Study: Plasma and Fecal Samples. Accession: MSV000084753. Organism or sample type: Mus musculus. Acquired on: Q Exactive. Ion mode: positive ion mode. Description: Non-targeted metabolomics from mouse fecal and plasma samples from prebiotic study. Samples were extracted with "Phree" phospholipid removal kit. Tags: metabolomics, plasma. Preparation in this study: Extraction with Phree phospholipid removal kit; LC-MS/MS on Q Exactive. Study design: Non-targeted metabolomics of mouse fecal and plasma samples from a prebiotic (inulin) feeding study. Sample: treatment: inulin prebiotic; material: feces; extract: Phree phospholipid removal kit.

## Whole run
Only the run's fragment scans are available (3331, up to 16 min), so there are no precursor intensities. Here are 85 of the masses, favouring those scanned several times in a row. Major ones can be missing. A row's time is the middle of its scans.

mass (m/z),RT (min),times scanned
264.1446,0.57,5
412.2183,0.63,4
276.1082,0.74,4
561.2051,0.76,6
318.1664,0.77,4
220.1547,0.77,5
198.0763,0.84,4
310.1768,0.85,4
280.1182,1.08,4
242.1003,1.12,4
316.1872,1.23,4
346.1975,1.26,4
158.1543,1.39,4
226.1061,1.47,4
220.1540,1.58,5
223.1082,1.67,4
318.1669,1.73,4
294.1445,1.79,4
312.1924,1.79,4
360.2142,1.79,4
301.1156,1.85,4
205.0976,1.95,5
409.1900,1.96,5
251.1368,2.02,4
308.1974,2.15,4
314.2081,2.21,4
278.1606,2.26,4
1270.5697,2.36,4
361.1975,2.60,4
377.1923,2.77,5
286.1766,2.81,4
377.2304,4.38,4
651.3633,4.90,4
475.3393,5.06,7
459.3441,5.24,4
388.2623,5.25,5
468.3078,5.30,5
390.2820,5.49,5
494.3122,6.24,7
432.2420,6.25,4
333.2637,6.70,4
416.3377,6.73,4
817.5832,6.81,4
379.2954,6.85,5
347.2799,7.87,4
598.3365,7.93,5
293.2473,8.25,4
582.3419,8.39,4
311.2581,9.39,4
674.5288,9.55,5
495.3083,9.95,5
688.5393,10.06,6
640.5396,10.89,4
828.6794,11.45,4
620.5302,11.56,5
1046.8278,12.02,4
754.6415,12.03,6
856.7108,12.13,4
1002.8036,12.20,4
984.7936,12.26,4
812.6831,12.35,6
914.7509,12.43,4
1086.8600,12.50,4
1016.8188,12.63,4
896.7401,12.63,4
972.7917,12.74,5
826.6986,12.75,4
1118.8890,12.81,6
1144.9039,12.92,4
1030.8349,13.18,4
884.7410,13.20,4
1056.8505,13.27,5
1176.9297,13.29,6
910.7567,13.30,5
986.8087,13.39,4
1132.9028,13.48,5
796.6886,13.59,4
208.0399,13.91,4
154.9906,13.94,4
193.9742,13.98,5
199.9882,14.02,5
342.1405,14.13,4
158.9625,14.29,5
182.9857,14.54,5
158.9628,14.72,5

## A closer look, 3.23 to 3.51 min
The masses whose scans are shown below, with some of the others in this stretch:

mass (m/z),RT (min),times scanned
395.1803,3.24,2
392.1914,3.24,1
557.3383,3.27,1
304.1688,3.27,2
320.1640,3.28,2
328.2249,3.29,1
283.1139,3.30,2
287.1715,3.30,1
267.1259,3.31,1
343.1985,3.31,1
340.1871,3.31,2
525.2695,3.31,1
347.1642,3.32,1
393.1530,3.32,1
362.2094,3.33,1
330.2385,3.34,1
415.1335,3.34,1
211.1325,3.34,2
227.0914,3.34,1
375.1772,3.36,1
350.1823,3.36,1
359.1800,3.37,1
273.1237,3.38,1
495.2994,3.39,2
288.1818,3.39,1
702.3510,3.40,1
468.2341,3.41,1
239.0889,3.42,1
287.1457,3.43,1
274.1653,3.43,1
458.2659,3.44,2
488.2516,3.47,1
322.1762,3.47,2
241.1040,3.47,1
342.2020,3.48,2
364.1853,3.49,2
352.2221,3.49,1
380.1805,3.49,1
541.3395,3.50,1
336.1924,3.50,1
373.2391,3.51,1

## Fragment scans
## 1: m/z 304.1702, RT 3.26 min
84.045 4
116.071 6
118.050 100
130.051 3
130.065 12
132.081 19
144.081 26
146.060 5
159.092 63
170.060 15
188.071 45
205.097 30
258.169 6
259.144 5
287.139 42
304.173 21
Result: By mass alone: 144.081 C10H10N+, 132.081 C9H10N+, 130.065 C9H8N+, 118.050 C4H8NO3+, 116.071 C5H10NO2+.

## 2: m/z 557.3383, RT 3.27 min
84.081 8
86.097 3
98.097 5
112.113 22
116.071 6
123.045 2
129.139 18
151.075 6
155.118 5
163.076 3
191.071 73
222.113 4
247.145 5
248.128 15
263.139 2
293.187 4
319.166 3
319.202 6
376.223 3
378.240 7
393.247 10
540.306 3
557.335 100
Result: Tentative composition C30H45N4O6+.
Annotated peaks: 84.081 = C5H10N+ | 86.097 = C5H12N+ | 98.097 = C6H12N+ | 112.113 = C7H14N+ | 116.071 = C5H10NO2+ | 129.139 = C7H17N2+ | 151.075 = C9H11O2+ | 155.118 = C8H15N2O+ | 163.076 = C10H11O2+ | 191.071 = C11H11O3+ | 222.113 = C12H16NO3+ | 247.145 = C14H19N2O2+ | 248.128 = C14H18NO3+ | 293.187 = C16H25N2O3+ | 319.202 = C18H27N2O3+ | 376.223 = C20H30N3O4+ (loss of C10H15NO2) | 378.240 = C20H32N3O4+ (loss of C10H13NO2) | 393.247 = C29H31N+• | 540.306 = C30H42N3O6+ (loss of NH3) | 557.335 = C30H45N4O6+ precursor

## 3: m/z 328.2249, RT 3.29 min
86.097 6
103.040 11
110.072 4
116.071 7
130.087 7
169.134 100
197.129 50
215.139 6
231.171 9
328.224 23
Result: Ion C16H30N3O4+, likely [M+H]+ of C16H29N3O4; structure open.
Annotated peaks: 86.097 = C5H12N+ | 103.040 = C4H7O3+ | 116.071 = C5H10NO2+ | 130.087 = C6H12NO2+ (loss of C10H18N2O2) | 169.134 = C9H17N2O+ (loss of C7H13NO3) | 197.129 = C10H17N2O2+ (loss of C6H13NO2) | 215.139 = C10H19N2O3+ (loss of C6H11NO) | 231.171 = C11H23N2O3+ (loss of C5H7NO) | 328.224 = C16H30N3O4+ precursor

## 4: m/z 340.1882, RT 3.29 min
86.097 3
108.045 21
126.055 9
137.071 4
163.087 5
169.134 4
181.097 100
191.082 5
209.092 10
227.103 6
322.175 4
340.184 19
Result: Ion C16H26N3O5+, likely [M+H]+ of C16H25N3O5; structure open.
Annotated peaks: 108.045 = C6H6NO+ | 126.055 = C6H8NO2+ | 163.087 = C9H11N2O+ (loss of C7H15NO4) | 169.134 = C9H17N2O+ (loss of C7H9NO4) | 181.097 = C9H13N2O2+ (loss of C7H13NO3) | 191.082 = C10H11N2O2+ (loss of C6H15NO3) | 209.092 = C10H13N2O3+ (loss of C6H13NO2) | 227.103 = C10H15N2O4+ (loss of C6H11NO) | 340.184 = C16H26N3O5+ precursor

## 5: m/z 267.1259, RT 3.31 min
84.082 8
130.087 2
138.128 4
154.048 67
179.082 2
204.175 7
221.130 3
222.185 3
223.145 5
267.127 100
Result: By mass alone: 138.128 C9H16N+, 84.082 C5H10N+.

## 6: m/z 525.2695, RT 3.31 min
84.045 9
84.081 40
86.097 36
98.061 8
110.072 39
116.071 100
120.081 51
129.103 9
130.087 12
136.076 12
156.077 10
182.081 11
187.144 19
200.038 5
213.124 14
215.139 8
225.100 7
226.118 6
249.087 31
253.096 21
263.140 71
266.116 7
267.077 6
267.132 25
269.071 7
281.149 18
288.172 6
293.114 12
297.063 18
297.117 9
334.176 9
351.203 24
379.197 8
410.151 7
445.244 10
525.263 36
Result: The ion at 263.140 would be the monomer if this is a proton-bound dimer. By mass alone: 156.077 C6H10N3O2+, 136.076 C8H10NO+, 130.087 C6H12NO2+, 129.103 C6H13N2O+, 120.081 C8H10N+, 116.071 C5H10NO2+, 98.061 C5H8NO+, 86.097 C5H12N+, 84.081 C5H10N+, 84.045 C4H6NO+.

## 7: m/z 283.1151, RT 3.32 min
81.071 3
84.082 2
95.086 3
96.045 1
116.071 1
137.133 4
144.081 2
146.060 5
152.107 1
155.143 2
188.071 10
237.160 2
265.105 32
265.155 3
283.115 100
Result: Tentative composition C12H20NaO6+.
Annotated peaks: 81.071 = C6H9+ | 95.086 = C7H11+ (loss of C5H9NaO6) | 137.133 = C10H17+ (loss of C2H3NaO6) | 155.143 = C10H19O+ (loss of C2HNaO5) | 265.105 = C12H18NaO5+ (loss of H2O) | 283.115 = C12H20NaO6+ precursor

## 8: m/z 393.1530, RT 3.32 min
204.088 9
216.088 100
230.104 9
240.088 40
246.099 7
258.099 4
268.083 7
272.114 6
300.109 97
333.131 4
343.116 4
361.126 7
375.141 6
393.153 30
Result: Tentatively COC(=O)NC(C(=O)OC)C(O)Cc1c(C)nc2n(C)c3nc[nH]c3c(=O)n12 (C16H20N6O6, [M+H]+).
Chance of each structure for C16H20N6O6 [M+H]+: COC(=O)NC(C(=O)OC)C(O)Cc1c(C)nc2n(C)c3nc[nH]c3c(=O)n12, p=0.67 | COC(=O)NC(CC(O)c1c(C)nc2n(C)c3nc[nH]c3c(=O)n12)C(=O)OC (in silico), p=0.03 | none of these, p=0.30
Annotated peaks: 300.109 = C14H14N5O3+ (loss of C2H7NO3) | 361.126 = C15H17N6O5+ (loss of CH4O) | 375.141 = C16H19N6O5+ (loss of H2O) | 393.153 = C16H21N6O6+ precursor

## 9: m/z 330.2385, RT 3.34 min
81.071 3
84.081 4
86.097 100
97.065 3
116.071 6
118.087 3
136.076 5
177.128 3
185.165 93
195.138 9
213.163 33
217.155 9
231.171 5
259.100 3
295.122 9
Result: Tentatively Ile-Val-Val, CCC(C)C(N)C(=O)NC(C(=O)NC(C(=O)O)C(C)C)C(C)C or a related isomer (C16H31N3O4, [M+H]+).
Chance of each structure for C16H31N3O4 [M+H]+: Ile-Val-Val, CCC(C)C(N)C(=O)NC(C(=O)NC(C(=O)O)C(C)C)C(C)C, p=0.22 | Leu-Val-Val, CC(C)CC(N)C(=O)NC(C(=O)NC(C(=O)O)C(C)C)C(C)C, p=0.19 | Val-Leu-Val, CC(C)CC(NC(=O)C(N)C(C)C)C(=O)NC(C(=O)O)C(C)C, p=0.03 | none of these, p=0.56
Annotated peaks: 84.081 = C5H10N+ | 86.097 = C5H12N+ | 116.071 = C5H10NO2+ | 136.076 = C8H10NO+ | 185.165 = C10H21N2O+ (loss of C6H11NO3) | 195.138 = C12H19O2+ (loss of C4H13N3O2) | 217.155 = C10H21N2O3+ (loss of C6H11NO) | 231.171 = C11H23N2O3+ (loss of C5H9NO)

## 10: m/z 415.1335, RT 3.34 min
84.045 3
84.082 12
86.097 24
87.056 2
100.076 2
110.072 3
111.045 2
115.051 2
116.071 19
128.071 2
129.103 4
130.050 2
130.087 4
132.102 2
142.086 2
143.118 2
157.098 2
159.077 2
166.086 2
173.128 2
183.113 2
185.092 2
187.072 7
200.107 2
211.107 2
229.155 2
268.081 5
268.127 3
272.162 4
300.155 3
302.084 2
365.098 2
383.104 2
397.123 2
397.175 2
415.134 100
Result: Elutes with scan 8, and together they fit one molecule, C16H20N6O6, as [M+H]+ there and [M+Na]+ here. Tentatively COC(=O)NC(C(=O)OC)C(O)Cc1c(C)nc2n(C)c3nc[nH]c3c(=O)n12 (C16H20N6O6, [M+Na]+). This ion alone may not settle the call.
Annotated peaks: 84.045 = C4H6NO+ | 84.082 = C5H10N+ | 86.097 = C5H12N+ | 87.056 = C3H7N2O+ | 100.076 = C5H10NO+ | 110.072 = C5H8N3+ | 111.045 = C6H7O2+ | 115.051 = C4H7N2O2+ | 116.071 = C5H10NO2+ | 128.071 = C6H10NO2+ | 129.103 = C6H13N2O+ | 130.050 = C5H8NO3+ | 130.087 = C6H12NO2+ | 132.102 = C6H14NO2+ | 142.086 = C7H12NO2+ | 143.118 = C7H15N2O+ | 157.098 = C7H13N2O2+ | 159.077 = C6H11N2O3+ | 166.086 = C9H12NO2+ | 173.128 = C8H17N2O2+ | 183.113 = C9H15N2O2+ | 185.092 = C8H13N2O3+ | 187.072 = C7H11N2O4+ | 200.107 = C13H14NO+ | 397.123 = C16H18N6NaO5+ (loss of H2O) | 415.134 = C16H20N6NaO6+ precursor

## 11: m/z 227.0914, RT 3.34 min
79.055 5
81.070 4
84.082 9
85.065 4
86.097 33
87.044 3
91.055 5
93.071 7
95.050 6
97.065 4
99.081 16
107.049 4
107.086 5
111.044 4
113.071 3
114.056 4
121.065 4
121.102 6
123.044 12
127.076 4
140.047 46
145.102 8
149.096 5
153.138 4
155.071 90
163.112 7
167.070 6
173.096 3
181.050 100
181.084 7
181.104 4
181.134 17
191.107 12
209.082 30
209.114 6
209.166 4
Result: Neutral losses: H2O to 209.082, C2H6O to 181.050. By mass alone: 123.044 C7H7O2+, 121.102 C9H13+, 99.081 C6H11O+, 95.050 C6H7O+, 93.071 C7H9+, 84.082 C5H10N+.

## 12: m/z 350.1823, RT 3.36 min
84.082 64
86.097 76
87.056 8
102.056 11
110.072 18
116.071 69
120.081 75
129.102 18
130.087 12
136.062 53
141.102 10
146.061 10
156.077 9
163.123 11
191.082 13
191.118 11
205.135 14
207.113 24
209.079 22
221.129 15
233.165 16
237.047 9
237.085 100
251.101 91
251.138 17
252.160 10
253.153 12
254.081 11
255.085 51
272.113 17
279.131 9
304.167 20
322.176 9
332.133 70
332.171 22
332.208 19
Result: Candidate ion formulas, none certain: C16H24N5O4+, score 0.69. Top candidate: [M+H]+ of C16H23N5O4. Assuming C16H24N5O4+: assigned product ions: 252.160 C14H22NO3+, 233.165 C14H21N2O+, 221.129 C12H17N2O2+, 207.113 C11H15N2O2+, 205.135 C12H17N2O+, 191.118 C11H15N2O+, 191.082 C10H11N2O2+, 163.123 C10H15N2+, 156.077 C6H10N3O2+, 146.061 C9H8NO+, 141.102 C7H13N2O+, 136.062 C5H6N5+, 130.087 C6H12NO2+, 129.102 C6H13N2O+, 120.081 C8H10N+, 116.071 C5H10NO2+, 110.072 C5H8N3+, 102.056 C4H8NO2+, 87.056 C3H7N2O+, 86.097 C5H12N+, 84.082 C5H10N+.

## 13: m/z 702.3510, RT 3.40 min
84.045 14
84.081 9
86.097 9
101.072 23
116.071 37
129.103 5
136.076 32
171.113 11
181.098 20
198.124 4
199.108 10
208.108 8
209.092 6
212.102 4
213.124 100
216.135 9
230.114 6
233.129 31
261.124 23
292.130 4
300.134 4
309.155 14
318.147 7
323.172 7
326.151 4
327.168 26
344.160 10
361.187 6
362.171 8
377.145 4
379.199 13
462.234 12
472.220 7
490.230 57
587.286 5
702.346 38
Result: By mass alone: 136.076 C8H10NO+, 116.071 C5H10NO2+, 101.072 C4H9N2O+, 86.097 C5H12N+, 84.081 C5H10N+, 84.045 C4H6NO+.

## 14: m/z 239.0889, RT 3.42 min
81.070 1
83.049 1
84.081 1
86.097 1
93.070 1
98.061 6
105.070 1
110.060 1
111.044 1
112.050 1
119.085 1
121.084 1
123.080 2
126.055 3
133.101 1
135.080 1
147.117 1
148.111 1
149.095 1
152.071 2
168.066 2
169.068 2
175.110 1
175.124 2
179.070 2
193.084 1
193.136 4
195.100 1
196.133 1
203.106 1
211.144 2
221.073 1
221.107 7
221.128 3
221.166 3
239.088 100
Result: Neutral losses: CO2 to 195.100, CH2O2 to 193.084. By mass alone: 112.050 C4H6N3O+, 93.070 C7H9+, 86.097 C5H12N+, 84.081 C5H10N+, 81.070 C6H9+.

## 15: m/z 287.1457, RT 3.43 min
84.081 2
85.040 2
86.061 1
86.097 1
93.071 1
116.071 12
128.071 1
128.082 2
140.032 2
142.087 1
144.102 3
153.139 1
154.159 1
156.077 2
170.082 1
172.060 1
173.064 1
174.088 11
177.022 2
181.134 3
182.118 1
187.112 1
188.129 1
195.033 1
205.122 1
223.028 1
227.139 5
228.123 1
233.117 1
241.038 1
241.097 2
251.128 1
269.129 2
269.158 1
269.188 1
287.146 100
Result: By mass alone: 174.088 C6H12N3O3+, 156.077 C6H10N3O2+, 128.082 C5H10N3O+, 93.071 C7H9+, 86.097 C5H12N+, 86.061 C4H8NO+, 85.040 C3H5N2O+, 84.081 C5H10N+.

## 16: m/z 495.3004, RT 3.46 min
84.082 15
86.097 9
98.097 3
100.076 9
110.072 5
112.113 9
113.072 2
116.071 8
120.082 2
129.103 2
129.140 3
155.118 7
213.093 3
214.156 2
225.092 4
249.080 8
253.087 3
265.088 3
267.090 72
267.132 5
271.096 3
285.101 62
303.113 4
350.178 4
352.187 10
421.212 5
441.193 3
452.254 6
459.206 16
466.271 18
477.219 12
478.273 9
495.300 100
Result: Neutral losses: NH3 to 478.273. Candidate ion formulas, none certain: C25H43N4O4S+, score 0.58. Top candidate: [M+H]+ of C25H42N4O4S. Assuming C25H43N4O4S+: fragment formulas: 478.273 C25H40N3O4S+, 350.178 C19H28NO3S+, 303.113 C11H19N4O4S+, 285.101 C11H17N4O3S+, 267.090 C11H15N4O2S+, 265.088 C17H13O3+, 253.087 C16H13O3+, 249.080 C11H13N4OS+, 155.118 C8H15N2O+, 116.071 C5H10NO2+, 112.113 C7H14N+, 110.072 C5H8N3+, 100.076 C5H10NO+, 98.097 C6H12N+, 86.097 C5H12N+, 84.082 C5H10N+.

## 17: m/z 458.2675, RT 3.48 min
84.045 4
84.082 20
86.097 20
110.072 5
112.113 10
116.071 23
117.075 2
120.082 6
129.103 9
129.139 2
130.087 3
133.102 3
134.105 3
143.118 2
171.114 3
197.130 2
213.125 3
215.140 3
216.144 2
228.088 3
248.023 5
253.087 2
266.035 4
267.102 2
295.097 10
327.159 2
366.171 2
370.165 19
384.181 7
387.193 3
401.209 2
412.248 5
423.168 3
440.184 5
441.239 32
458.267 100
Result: By mass alone: 143.118 C7H15N2O+, 133.102 C10H13+, 130.087 C6H12NO2+, 129.139 C7H17N2+, 120.082 C8H10N+, 116.071 C5H10NO2+, 112.113 C7H14N+, 86.097 C5H12N+, 84.082 C5H10N+, 84.045 C4H6NO+. Candidate ion formulas, none certain: C25H36N3O5+, score 0.17.

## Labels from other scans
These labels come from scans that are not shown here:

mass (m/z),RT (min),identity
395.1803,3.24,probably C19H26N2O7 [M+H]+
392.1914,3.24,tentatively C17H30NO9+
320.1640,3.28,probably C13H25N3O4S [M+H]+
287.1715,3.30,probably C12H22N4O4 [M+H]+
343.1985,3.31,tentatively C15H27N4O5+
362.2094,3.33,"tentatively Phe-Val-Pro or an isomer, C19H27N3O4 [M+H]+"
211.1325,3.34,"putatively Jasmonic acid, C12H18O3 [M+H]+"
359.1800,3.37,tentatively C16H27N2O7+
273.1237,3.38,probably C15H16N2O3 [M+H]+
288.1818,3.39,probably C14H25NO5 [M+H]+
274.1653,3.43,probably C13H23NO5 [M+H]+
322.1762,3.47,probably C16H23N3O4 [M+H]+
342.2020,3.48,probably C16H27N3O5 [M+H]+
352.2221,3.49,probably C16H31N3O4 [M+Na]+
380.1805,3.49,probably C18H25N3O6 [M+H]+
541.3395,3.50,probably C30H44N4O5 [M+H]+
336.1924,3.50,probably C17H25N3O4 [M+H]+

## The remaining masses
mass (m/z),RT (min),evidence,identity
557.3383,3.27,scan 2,tentatively C30H45N4O6+
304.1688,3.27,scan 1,unlabelled
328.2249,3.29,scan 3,probably C16H29N3O4 [M+H]+
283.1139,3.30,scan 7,tentatively C12H20NaO6+
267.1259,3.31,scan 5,unlabelled
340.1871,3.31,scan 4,probably C16H25N3O5 [M+H]+
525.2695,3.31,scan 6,unlabelled
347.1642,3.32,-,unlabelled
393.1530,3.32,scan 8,"tentatively COC(=O)NC(C(=O)OC)C(O)Cc1c(C)nc2n(C)c3nc[nH]c3c(=O)n12, C16H20N6O6 [M+H]+"
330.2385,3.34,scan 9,"tentatively Ile-Val-Val or an isomer, C16H31N3O4 [M+H]+"
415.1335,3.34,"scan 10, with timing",probably [M+Na]+ of the molecule that gives 393.1530 (C16H20N6O6)
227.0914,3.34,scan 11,unlabelled
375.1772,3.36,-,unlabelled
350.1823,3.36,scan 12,unlabelled
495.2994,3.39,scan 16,unlabelled
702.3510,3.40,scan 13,unlabelled
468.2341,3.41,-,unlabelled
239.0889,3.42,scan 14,unlabelled
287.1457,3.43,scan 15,unlabelled
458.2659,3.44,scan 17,unlabelled
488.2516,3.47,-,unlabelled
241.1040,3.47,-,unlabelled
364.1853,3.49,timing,probably [M+Na]+ of the molecule that gives 342.2020 (C16H27N3O5)
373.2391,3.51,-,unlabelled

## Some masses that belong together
- At 3.32 min, 2 masses probably come from one molecule, tentatively COC(=O)NC(C(=O)OC)C(O)Cc1c(C)nc2n(C)c3nc[nH]c3c(=O)n12 (C16H20N6O6): 393.1530 [M+H]+ and 415.1335 [M+Na]+.
- At 3.48 min, 2 masses probably come from one molecule, C16H27N3O5: 342.2020 [M+H]+ and 364.1853 [M+Na]+.